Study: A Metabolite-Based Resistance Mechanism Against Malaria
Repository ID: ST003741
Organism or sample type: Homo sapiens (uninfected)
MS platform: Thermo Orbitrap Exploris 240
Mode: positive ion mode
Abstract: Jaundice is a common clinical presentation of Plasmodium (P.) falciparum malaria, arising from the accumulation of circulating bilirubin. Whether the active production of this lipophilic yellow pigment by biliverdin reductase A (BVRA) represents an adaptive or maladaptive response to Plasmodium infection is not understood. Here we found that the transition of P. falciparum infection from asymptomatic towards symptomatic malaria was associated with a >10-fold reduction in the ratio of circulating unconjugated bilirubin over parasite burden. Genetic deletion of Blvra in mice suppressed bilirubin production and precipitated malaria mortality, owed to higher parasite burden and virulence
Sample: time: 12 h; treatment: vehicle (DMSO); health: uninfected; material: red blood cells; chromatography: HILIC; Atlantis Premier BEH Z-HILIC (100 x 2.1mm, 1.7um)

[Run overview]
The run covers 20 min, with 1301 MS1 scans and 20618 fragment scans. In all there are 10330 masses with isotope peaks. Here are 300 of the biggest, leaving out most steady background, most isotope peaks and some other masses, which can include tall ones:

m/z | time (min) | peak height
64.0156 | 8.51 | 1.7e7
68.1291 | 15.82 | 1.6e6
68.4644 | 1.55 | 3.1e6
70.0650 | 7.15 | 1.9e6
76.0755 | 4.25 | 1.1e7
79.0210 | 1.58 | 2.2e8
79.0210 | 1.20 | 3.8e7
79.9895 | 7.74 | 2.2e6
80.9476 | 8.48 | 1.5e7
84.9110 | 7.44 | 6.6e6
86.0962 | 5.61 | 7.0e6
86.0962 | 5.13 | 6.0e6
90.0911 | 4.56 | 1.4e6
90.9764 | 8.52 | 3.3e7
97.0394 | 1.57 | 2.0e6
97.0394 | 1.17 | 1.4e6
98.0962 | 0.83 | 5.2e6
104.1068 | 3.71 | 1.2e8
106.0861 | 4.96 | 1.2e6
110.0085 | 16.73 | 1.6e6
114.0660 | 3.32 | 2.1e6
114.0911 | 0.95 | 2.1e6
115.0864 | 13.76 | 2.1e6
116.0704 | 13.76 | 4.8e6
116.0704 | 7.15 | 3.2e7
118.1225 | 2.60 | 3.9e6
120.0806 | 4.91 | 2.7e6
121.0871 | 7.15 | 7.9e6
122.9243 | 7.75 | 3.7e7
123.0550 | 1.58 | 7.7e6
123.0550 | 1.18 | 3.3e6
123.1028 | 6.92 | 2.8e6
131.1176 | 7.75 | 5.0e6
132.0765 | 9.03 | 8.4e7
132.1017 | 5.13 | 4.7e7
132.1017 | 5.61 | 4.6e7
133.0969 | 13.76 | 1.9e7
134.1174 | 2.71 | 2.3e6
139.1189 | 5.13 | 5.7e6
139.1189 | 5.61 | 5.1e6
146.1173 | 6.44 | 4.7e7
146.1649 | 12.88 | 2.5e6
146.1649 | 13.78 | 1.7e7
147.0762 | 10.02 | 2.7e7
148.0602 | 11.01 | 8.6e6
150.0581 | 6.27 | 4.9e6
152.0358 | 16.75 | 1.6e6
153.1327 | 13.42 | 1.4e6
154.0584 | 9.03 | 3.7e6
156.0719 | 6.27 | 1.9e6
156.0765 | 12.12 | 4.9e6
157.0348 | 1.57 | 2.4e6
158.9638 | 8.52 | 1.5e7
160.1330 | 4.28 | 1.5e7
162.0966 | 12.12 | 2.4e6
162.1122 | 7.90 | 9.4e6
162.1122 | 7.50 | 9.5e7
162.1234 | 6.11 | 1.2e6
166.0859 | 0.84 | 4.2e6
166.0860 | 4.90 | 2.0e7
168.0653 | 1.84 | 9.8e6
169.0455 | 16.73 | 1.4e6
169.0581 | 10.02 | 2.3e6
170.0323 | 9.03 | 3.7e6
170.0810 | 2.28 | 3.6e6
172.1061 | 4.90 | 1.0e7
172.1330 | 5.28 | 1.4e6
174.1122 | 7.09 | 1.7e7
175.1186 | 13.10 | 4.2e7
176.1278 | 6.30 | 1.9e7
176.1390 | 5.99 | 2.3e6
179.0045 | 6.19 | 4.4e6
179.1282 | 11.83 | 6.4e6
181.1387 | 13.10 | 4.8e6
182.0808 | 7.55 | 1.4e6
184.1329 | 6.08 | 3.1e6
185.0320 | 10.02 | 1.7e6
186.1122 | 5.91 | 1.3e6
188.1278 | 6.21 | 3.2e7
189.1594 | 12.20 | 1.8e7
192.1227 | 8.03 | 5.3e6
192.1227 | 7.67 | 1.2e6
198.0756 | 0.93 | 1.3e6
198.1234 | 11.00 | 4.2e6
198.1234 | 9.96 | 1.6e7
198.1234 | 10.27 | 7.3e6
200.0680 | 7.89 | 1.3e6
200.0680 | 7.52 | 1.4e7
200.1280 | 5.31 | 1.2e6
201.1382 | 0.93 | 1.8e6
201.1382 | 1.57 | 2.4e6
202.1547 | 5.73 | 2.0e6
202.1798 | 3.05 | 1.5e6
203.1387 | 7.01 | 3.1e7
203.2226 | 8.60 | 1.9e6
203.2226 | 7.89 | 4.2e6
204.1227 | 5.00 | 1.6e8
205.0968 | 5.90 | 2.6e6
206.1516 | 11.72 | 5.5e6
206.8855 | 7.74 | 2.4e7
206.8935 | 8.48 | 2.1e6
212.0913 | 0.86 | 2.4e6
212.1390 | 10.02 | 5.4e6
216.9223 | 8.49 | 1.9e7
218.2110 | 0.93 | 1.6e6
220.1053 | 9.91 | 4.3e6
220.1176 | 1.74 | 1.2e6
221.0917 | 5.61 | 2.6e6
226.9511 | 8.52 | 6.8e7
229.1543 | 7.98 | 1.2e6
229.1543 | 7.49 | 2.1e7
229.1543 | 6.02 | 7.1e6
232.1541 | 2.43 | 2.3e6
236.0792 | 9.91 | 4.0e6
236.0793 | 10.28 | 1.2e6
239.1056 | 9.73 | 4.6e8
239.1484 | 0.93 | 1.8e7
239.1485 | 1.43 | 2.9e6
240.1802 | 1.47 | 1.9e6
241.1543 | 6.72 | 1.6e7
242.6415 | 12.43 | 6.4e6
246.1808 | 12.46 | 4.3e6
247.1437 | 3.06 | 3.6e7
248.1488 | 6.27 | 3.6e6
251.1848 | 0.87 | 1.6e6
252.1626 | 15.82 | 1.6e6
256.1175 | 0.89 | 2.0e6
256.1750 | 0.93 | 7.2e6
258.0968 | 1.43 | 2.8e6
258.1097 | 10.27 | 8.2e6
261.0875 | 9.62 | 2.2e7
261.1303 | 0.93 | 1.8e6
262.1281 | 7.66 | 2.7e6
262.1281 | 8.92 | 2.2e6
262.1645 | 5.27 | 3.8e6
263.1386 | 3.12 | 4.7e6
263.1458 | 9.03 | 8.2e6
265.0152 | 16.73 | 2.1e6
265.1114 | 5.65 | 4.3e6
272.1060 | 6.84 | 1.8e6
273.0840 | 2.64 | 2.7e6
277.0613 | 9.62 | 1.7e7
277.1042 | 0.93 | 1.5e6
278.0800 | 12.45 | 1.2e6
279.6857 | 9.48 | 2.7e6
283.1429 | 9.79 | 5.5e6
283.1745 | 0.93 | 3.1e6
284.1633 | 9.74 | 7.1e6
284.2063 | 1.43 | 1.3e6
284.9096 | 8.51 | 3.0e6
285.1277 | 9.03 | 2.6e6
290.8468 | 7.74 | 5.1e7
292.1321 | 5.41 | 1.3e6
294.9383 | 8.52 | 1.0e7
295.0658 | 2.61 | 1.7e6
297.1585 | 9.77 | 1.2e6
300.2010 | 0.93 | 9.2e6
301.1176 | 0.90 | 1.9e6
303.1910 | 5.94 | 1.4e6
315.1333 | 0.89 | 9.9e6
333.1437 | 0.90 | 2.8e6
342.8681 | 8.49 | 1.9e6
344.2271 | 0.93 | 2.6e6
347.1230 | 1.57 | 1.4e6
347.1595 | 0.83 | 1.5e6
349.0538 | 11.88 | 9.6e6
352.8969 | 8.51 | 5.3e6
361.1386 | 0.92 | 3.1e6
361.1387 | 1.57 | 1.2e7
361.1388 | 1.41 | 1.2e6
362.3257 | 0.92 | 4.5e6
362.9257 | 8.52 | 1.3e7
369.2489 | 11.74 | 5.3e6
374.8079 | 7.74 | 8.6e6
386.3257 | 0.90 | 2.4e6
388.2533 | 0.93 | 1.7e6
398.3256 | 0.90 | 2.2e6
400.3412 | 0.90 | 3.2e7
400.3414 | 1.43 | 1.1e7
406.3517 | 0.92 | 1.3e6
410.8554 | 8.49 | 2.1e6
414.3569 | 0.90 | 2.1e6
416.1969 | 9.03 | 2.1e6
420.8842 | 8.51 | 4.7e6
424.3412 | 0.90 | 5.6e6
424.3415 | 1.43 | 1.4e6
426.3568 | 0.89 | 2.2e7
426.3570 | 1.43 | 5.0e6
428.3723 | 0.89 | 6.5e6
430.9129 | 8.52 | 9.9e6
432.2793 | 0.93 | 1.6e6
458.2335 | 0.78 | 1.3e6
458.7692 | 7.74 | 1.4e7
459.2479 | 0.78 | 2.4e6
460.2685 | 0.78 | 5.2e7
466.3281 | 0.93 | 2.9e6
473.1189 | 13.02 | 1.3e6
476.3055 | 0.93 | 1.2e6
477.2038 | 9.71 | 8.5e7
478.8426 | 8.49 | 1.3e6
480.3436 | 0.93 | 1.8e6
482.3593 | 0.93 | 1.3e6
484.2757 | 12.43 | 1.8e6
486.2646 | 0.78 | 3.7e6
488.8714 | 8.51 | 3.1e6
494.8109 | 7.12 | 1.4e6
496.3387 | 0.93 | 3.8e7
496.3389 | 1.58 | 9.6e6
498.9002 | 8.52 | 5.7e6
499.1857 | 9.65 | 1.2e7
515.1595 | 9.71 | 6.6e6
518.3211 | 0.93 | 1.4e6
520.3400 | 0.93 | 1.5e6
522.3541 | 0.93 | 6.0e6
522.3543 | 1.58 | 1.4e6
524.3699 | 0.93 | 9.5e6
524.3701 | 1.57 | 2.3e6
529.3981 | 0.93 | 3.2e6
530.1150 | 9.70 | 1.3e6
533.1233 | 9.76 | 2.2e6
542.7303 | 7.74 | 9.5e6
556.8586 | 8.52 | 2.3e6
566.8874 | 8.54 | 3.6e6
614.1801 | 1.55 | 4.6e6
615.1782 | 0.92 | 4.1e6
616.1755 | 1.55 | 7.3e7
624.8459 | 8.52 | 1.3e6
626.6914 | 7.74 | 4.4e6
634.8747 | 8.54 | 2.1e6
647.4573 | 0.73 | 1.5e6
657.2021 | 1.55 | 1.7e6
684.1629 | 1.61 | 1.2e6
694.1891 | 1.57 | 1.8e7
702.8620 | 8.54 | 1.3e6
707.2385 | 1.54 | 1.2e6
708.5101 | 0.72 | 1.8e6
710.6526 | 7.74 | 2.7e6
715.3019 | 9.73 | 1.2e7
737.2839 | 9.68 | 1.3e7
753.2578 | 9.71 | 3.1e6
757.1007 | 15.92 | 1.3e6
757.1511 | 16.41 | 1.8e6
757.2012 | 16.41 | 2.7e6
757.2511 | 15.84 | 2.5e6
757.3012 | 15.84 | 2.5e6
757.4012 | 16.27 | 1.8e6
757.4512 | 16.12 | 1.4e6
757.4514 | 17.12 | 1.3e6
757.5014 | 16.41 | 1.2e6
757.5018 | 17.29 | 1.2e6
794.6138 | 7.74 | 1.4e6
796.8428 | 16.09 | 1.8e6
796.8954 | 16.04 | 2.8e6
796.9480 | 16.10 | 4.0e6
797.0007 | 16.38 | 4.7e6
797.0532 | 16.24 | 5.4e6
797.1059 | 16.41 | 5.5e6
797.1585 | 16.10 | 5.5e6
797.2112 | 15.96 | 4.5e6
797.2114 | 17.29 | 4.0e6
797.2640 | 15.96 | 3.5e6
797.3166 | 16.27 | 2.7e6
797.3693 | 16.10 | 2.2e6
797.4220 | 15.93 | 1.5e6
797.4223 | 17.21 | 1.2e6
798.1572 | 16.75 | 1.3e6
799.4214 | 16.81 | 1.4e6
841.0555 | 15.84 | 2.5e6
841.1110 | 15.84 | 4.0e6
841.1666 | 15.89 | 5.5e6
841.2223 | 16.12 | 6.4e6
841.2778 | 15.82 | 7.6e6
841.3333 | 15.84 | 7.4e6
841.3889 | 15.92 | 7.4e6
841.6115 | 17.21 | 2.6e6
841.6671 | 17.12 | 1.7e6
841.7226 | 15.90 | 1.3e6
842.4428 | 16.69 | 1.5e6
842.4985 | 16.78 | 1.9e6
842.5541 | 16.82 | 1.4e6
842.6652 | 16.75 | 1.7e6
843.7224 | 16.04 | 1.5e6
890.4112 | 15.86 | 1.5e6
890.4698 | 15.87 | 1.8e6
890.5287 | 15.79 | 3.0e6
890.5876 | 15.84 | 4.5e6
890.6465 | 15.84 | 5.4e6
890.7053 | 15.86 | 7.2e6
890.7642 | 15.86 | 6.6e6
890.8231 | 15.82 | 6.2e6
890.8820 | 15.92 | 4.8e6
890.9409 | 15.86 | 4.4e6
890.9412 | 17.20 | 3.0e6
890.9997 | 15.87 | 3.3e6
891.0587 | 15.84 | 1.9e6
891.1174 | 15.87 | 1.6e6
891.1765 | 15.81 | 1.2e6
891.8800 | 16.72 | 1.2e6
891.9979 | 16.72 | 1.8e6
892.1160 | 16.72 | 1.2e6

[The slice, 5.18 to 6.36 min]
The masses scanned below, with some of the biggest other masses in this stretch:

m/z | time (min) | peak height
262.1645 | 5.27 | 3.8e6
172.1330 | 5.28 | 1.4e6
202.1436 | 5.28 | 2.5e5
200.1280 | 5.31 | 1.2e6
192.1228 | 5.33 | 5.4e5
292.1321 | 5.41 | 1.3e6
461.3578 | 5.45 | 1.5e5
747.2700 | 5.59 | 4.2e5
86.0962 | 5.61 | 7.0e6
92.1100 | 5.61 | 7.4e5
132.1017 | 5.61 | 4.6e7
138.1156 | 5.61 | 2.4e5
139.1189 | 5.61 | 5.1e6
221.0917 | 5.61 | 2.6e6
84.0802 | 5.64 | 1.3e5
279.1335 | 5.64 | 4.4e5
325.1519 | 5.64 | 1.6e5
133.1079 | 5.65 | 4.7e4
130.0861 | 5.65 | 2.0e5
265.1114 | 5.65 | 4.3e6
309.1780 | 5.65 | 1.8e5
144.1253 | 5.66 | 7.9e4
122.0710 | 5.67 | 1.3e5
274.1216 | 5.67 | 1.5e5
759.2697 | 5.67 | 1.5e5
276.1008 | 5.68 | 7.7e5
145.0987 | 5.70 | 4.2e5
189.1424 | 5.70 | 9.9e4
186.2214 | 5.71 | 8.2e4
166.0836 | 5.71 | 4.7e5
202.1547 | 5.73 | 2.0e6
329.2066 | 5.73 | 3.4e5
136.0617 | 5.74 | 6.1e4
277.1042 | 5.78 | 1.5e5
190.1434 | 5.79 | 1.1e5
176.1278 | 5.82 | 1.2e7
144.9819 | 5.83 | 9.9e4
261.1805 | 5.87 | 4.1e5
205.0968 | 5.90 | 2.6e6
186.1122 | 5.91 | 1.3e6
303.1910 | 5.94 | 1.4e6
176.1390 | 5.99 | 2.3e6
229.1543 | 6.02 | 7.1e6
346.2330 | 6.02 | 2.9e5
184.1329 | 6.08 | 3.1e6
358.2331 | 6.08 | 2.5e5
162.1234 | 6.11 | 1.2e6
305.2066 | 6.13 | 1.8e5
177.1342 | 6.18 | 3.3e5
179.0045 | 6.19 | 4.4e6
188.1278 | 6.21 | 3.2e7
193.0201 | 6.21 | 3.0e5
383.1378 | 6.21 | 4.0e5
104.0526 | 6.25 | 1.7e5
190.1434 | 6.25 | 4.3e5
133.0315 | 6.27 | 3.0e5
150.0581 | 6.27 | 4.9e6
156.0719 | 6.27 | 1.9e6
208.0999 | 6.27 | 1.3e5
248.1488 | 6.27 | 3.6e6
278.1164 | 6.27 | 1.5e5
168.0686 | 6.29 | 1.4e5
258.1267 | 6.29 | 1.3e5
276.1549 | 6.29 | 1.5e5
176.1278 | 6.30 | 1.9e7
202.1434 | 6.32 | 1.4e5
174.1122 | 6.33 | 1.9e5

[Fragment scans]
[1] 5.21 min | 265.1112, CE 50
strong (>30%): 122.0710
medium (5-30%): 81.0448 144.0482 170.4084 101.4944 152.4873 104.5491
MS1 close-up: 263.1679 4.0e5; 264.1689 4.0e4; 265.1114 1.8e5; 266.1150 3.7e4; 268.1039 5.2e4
The ion is C12H17N4OS+. Class: Diazines.
Assigned peaks: 81.0448 = C4H5N2+ | 122.0710 = C6H8N3+ | 144.0482 = C6H10NOS+

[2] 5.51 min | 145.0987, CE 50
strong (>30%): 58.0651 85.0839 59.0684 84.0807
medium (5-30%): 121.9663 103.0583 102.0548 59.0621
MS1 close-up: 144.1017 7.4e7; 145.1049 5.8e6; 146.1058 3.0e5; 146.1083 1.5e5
By mass alone: 102.0548 C4H8NO2+, 84.0807 C5H10N+, 58.0651 C3H8N+. The spectrum may be mixed.

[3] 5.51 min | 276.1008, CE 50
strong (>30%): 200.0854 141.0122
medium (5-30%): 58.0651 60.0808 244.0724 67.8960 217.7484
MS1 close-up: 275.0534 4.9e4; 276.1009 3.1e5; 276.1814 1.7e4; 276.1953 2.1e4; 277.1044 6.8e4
By mass alone: 60.0808 C3H10N+, 58.0651 C3H8N+.

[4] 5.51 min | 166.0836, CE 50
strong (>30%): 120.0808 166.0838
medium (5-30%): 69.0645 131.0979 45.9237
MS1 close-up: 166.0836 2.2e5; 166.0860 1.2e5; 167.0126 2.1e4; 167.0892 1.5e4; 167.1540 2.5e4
The ion is C7H13NNaO2+. Another ion of the same compound would help confirm this.

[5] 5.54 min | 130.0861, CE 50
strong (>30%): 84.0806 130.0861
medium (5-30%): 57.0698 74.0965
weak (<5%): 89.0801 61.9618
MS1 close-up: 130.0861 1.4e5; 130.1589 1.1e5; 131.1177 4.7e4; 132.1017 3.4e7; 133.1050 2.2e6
Likely formula C6H11NO2 ([M+H]+, ion C6H12NO2+).
Ranked candidates for C6H11NO2 [M+H]+: cycloleucine, NC1(C(=O)O)CCCC1 0.18 | none of these 0.82
Assigned peaks: 57.0698 = C4H9+ loss of C2H3NO2 | 74.0965 = C4H12N+ loss of C2O2 | 84.0806 = C5H10N+ loss of CH2O2 | 130.0861 = C6H12NO2+ precursor

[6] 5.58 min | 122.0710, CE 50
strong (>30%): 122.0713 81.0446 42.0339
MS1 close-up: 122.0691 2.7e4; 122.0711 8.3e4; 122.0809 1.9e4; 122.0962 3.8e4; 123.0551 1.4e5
This mass peaks at the same time as that of scan 1, whose fragments include this mass, so it may be a piece formed before the scan. Without that clue: The ion is C6H8N3+.
Assigned peaks: 42.0339 = C2H4N+ loss of C4H4N2 | 81.0446 = C4H5N2+ loss of C2H3N | 122.0713 = C6H8N3+ precursor

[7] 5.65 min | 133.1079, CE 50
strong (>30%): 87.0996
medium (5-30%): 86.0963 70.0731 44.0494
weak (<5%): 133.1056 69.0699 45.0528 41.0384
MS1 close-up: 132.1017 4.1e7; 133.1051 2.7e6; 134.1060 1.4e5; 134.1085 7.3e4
By mass alone: 86.0963 C5H12N+, 44.0494 C2H6N+.

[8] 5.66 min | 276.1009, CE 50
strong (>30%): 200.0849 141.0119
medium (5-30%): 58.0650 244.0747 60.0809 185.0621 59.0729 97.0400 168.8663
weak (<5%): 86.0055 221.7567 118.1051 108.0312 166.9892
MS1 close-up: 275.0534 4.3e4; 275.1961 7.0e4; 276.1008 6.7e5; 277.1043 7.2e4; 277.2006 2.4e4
Best formula C10H17N3O4S as [M+H]+; not identified further.
Assigned peaks: 58.0650 = C3H8N+ | 60.0809 = C3H10N+ | 86.0055 = C3H4NS+ | 97.0400 = C4H5N2O+ | 141.0119 = C5H5N2OS+ | 185.0621 = C9H13O2S+ loss of CH5N3O2 | 200.0849 = C8H14N3OS+ loss of C2H4O3 | 244.0747 = C9H14N3O3S+ loss of CH4O

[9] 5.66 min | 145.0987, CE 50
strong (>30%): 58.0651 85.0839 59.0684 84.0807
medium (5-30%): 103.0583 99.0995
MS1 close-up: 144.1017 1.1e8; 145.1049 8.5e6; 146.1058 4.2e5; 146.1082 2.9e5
By mass alone: 84.0807 C5H10N+, 58.0651 C3H8N+. The spectrum may be mixed.

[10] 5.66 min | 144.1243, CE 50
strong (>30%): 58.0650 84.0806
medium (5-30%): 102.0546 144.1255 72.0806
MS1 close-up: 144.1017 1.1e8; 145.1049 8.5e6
Ion formula probably C5H14N5+. The spectrum may be mixed.
Assigned peaks: 58.0650 = C3H8N+ loss of C2H6N4 | 144.1255 = C5H14N5+ precursor

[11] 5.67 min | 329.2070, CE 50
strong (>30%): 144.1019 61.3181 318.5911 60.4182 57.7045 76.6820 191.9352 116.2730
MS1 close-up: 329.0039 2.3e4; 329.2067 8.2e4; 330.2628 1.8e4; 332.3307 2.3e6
Ion formula probably C16H29N2O5+. This scan alone may not settle the call. Some main peaks are unassigned, so the spectrum may be mixed.

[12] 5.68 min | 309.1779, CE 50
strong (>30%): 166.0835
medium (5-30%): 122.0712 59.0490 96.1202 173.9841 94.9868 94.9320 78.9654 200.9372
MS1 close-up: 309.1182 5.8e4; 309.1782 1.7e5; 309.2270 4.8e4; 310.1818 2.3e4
Appears at about the same time as scan 4, and the two masses fit one molecule, C7H13NO2, as [M+Na]+ there and [2M+Na]+ here. So this ion is probably C14H26N2NaO4+.
Assigned peaks: 59.0490 = C3H7O+ | 166.0835 = C7H13NNaO2+

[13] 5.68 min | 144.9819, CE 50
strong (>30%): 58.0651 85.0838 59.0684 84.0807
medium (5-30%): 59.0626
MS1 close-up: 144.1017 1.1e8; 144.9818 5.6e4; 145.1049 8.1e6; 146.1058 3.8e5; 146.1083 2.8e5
Likely inorganic or metal-containing ion. This scan alone may not settle the call. The spectrum may be mixed.

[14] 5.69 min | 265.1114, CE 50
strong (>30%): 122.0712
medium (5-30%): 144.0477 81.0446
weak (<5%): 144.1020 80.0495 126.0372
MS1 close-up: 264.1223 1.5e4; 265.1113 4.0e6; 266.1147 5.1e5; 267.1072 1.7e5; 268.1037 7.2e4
Putatively Thiamine (C12H17N4OS, [M]+): Cc1ncc(C[n+]2csc(CCO)c2C)c(=N)[nH]1.
Assigned peaks: 80.0495 = C5H6N+ | 81.0446 = C4H5N2+ | 122.0712 = C6H8N3+ | 126.0372 = C6H8NS+ | 144.0477 = C6H10NOS+

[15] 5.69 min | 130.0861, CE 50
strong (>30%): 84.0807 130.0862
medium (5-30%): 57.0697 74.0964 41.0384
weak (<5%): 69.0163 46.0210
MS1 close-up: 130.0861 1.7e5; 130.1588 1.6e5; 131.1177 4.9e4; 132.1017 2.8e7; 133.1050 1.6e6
Likely formula C6H11NO2 ([M+H]+, ion C6H12NO2+).
Assigned peaks: 41.0384 = C3H5+ loss of C3H7NO2 | 57.0697 = C4H9+ loss of C2H3NO2 | 74.0964 = C4H12N+ loss of C2O2 | 84.0807 = C5H10N+ loss of CH2O2 | 130.0862 = C6H12NO2+ precursor

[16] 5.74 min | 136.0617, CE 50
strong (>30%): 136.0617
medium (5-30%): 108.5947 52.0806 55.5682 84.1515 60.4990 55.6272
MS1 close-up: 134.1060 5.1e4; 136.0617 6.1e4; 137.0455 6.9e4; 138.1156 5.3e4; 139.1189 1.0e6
The ion is C5H6N5+. This scan alone may not settle the call.

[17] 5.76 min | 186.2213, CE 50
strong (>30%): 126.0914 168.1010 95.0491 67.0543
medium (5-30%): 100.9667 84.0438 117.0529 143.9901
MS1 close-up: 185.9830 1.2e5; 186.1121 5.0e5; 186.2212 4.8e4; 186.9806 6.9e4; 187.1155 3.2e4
Ion formula probably C12H28N+. This scan alone may not settle the call. The spectrum may be mixed.

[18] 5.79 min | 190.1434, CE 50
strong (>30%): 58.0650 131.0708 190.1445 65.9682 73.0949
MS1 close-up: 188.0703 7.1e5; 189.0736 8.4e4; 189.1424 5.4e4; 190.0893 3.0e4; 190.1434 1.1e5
The ion is C9H20NO3+.
Assigned peaks: 58.0650 = C3H8N+ | 131.0708 = C6H11O3+ loss of C3H9N | 190.1445 = C9H20NO3+ precursor

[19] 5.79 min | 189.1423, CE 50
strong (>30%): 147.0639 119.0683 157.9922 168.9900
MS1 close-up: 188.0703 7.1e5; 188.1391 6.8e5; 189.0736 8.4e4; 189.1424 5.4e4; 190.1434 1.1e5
Likely siloxane background ion. This scan alone may not settle the call. The spectrum may be mixed.

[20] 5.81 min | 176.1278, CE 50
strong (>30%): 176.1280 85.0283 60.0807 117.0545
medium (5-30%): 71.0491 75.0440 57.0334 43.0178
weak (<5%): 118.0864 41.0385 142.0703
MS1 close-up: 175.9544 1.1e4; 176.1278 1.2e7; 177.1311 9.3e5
The ion is C8H18NO3+.
Assigned peaks: 43.0178 = C2H3O+ | 57.0334 = C3H5O+ | 60.0807 = C3H10N+ | 71.0491 = C4H7O+ | 75.0440 = C3H7O2+ | 85.0283 = C4H5O2+ | 117.0545 = C5H9O3+ loss of C3H9N | 176.1280 = C8H18NO3+ precursor

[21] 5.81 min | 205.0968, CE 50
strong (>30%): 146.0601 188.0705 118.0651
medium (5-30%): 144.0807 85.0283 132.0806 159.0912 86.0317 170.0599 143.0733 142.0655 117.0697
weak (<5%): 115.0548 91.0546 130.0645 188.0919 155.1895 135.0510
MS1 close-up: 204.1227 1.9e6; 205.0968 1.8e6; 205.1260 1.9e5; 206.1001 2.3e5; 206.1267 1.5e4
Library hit: Tryptophan; C11H12N2O2; [M+H]+; NC(Cc1c[nH]c2ccccc12)C(=O)O.
Assigned peaks: 91.0546 = C7H7+ | 115.0548 = C9H7+ loss of C2H6N2O2 | 117.0697 = C9H9+ loss of C2H4N2O2 | 118.0651 = C8H8N+ loss of C3H5NO2 | 130.0645 = C9H8N+ indolylmethyl (quinolinium) | 132.0806 = C9H10N+ loss of C2H3NO2 | 142.0655 = C10H8N+ loss of CH5NO2 | 144.0807 = C10H10N+ loss of CH3NO2 | 146.0601 = C9H8NO+ loss of C2H5NO | 159.0912 = C10H11N2+ tryptophan immonium | 170.0599 = C11H8NO+ loss of H2O + NH3 | 188.0705 = C11H10NO2+ loss of NH3

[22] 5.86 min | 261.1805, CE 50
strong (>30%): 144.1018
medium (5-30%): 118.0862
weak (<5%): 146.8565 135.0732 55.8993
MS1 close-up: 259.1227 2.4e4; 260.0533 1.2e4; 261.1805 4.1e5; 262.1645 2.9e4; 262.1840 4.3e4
The ion is C12H25N2O4+. Class: Carboxylic acids and derivatives.
Assigned peaks: 118.0862 = C5H12NO2+ | 144.1018 = C7H14NO2+

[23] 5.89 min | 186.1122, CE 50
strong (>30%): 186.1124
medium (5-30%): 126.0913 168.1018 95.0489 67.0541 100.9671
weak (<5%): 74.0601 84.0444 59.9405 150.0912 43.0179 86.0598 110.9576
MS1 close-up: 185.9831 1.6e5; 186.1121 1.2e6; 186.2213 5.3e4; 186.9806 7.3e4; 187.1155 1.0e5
Likely formula C9H15NO3 ([M+H]+, ion C9H16NO3+).
Ranked candidates for C9H15NO3 [M+H]+: Ecgonine, CN1C2CCC1C(C(=O)O)C(O)C2 0.31 | none of these 0.69
Assigned peaks: 43.0179 = C2H3O+ | 67.0541 = C5H7+ | 74.0601 = C3H8NO+ | 84.0444 = C4H6NO+ | 86.0598 = C4H8NO+ | 95.0489 = C6H7O+ loss of C3H9NO2 | 126.0913 = C7H12NO+ loss of C2H4O2 | 150.0912 = C9H12NO+ loss of 2 H2O | 168.1018 = C9H14NO2+ loss of H2O | 186.1124 = C9H16NO3+ precursor

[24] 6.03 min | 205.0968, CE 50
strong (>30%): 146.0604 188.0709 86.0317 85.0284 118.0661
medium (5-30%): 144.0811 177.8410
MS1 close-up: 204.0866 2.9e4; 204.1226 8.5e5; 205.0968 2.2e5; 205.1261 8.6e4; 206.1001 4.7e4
Likely Tryptophan, NC(Cc1c[nH]c2ccccc12)C(=O)O (C11H12N2O2, [M+H]+).
Ranked candidates for C11H12N2O2 [M+H]+: Tryptophan, NC(Cc1c[nH]c2ccccc12)C(=O)O 0.87 | none of these 0.13
Assigned peaks: 85.0284 = C4H5O2+ | 144.0811 = C10H10N+ loss of CH3NO2 | 146.0604 = C9H8NO+ loss of C2H5NO | 188.0709 = C11H10NO2+ loss of NH3

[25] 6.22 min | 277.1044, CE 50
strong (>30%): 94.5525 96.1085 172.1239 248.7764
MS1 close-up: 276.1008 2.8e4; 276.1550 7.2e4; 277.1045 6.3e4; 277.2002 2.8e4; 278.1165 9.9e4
Ion formula probably C10H22KO6+. Another ion of the same compound would help confirm this. Some main peaks are unassigned, so the spectrum may be mixed.

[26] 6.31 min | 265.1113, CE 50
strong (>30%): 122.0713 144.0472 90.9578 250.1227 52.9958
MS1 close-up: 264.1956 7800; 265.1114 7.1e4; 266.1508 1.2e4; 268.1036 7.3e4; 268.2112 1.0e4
Ion formula probably C12H17N4OS+. Class: Diazines.
Assigned peaks: 122.0713 = C6H8N3+ | 144.0472 = C6H10NOS+

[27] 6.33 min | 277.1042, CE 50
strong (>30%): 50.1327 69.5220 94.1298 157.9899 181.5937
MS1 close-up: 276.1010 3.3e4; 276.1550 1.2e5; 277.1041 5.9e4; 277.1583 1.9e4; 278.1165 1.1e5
Ion formula probably C10H22KO6+. Another ion of the same compound would help confirm this. Some main peaks are unassigned, so the spectrum may be mixed.

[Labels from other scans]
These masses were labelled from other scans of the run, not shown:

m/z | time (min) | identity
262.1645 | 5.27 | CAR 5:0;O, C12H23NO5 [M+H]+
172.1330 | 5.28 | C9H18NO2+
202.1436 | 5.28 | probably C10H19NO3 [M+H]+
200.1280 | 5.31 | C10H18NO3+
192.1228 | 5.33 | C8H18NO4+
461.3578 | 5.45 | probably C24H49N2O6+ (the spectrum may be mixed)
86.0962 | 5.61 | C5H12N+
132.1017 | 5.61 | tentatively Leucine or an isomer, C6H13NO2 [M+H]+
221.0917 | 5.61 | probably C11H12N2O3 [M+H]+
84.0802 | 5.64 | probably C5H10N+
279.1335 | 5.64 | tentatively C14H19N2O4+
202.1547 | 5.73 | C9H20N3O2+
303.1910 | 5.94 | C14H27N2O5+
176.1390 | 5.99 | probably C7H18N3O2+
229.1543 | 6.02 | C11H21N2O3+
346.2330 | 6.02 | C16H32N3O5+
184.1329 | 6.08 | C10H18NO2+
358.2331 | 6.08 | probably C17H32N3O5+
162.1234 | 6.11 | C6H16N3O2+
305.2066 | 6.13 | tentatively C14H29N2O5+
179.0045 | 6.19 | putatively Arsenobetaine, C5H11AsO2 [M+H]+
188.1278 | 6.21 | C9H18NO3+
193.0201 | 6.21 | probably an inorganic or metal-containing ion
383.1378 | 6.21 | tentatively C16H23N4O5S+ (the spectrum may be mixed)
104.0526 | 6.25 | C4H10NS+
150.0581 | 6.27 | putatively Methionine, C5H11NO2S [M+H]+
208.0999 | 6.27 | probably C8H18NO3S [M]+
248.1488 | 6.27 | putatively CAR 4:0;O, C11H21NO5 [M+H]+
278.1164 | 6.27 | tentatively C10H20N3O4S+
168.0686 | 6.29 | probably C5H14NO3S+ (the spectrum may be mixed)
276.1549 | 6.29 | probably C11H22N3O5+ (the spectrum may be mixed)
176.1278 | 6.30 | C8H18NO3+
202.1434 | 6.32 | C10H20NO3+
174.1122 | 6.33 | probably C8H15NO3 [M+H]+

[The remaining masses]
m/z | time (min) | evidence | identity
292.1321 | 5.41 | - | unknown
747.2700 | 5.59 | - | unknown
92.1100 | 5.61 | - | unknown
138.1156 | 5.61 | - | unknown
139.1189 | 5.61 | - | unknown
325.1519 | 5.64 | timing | probably [2M+K]+ of the molecule that gives 166.0836 (C7H13NO2)
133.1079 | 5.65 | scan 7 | unknown
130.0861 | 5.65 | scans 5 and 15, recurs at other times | probably C6H11NO2 [M+H]+ (perhaps background, or a peak's tail)
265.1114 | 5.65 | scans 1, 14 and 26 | putatively Thiamine, C12H17N4OS [M]+
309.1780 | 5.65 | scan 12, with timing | probably [2M+Na]+ of the molecule that gives 166.0836 (C7H13NO2)
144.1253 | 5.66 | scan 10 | tentatively C5H14N5+ (the spectrum may be mixed)
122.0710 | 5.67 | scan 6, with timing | C6H8N3+, probably an in-source fragment of the molecule that gives 265.1114 (putatively Thiamine)
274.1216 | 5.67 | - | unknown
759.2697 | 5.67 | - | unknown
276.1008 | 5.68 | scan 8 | probably C10H17N3O4S [M+H]+
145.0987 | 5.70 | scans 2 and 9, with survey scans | probably an isotope peak of 144.1017
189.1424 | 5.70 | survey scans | probably an isotope peak of 188.1390
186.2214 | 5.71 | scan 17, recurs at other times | tentatively C12H28N+ (the spectrum may be mixed) (perhaps background, or a peak's tail)
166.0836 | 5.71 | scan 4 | probably C7H13NNaO2+, which with 309.1780 and 325.1519 fits [M+Na]+ of C7H13NO2
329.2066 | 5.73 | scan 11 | tentatively C16H29N2O5+ (the spectrum may be mixed)
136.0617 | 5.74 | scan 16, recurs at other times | probably C5H6N5+ (perhaps background, or a peak's tail)
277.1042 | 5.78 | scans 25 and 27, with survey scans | probably an isotope peak of 276.1008, and not the ion that its scan alone suggests
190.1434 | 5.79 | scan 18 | C9H20NO3+
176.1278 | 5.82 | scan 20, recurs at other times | C8H18NO3+ (perhaps background, or a peak's tail)
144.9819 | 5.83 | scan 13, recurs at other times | probably an inorganic or metal-containing ion (perhaps background, or a peak's tail)
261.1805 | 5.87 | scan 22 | C12H25N2O4+
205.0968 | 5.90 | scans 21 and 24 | putatively Tryptophan, C11H12N2O2 [M+H]+
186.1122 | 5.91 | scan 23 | probably C9H15NO3 [M+H]+
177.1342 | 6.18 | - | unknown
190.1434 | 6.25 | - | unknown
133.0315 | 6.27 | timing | probably [M+H-NH3]+ of the molecule that gives 150.0581 (putatively Methionine)
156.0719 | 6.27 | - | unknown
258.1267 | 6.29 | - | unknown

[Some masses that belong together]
- At 5.65 min, 2 masses probably come from one molecule, putatively Thiamine (C12H17N4OS): 265.1114 [M]+ and 122.0710 fragment.
- At 5.71 min, 3 masses probably come from one molecule, C7H13NO2: 166.0836 [M+Na]+, 309.1780 [2M+Na]+ and 325.1519 [2M+K]+.
- At 6.27 min, 2 masses probably come from one molecule, putatively Methionine (C5H11NO2S): 150.0581 [M+H]+ and 133.0315 [M+H-NH3]+.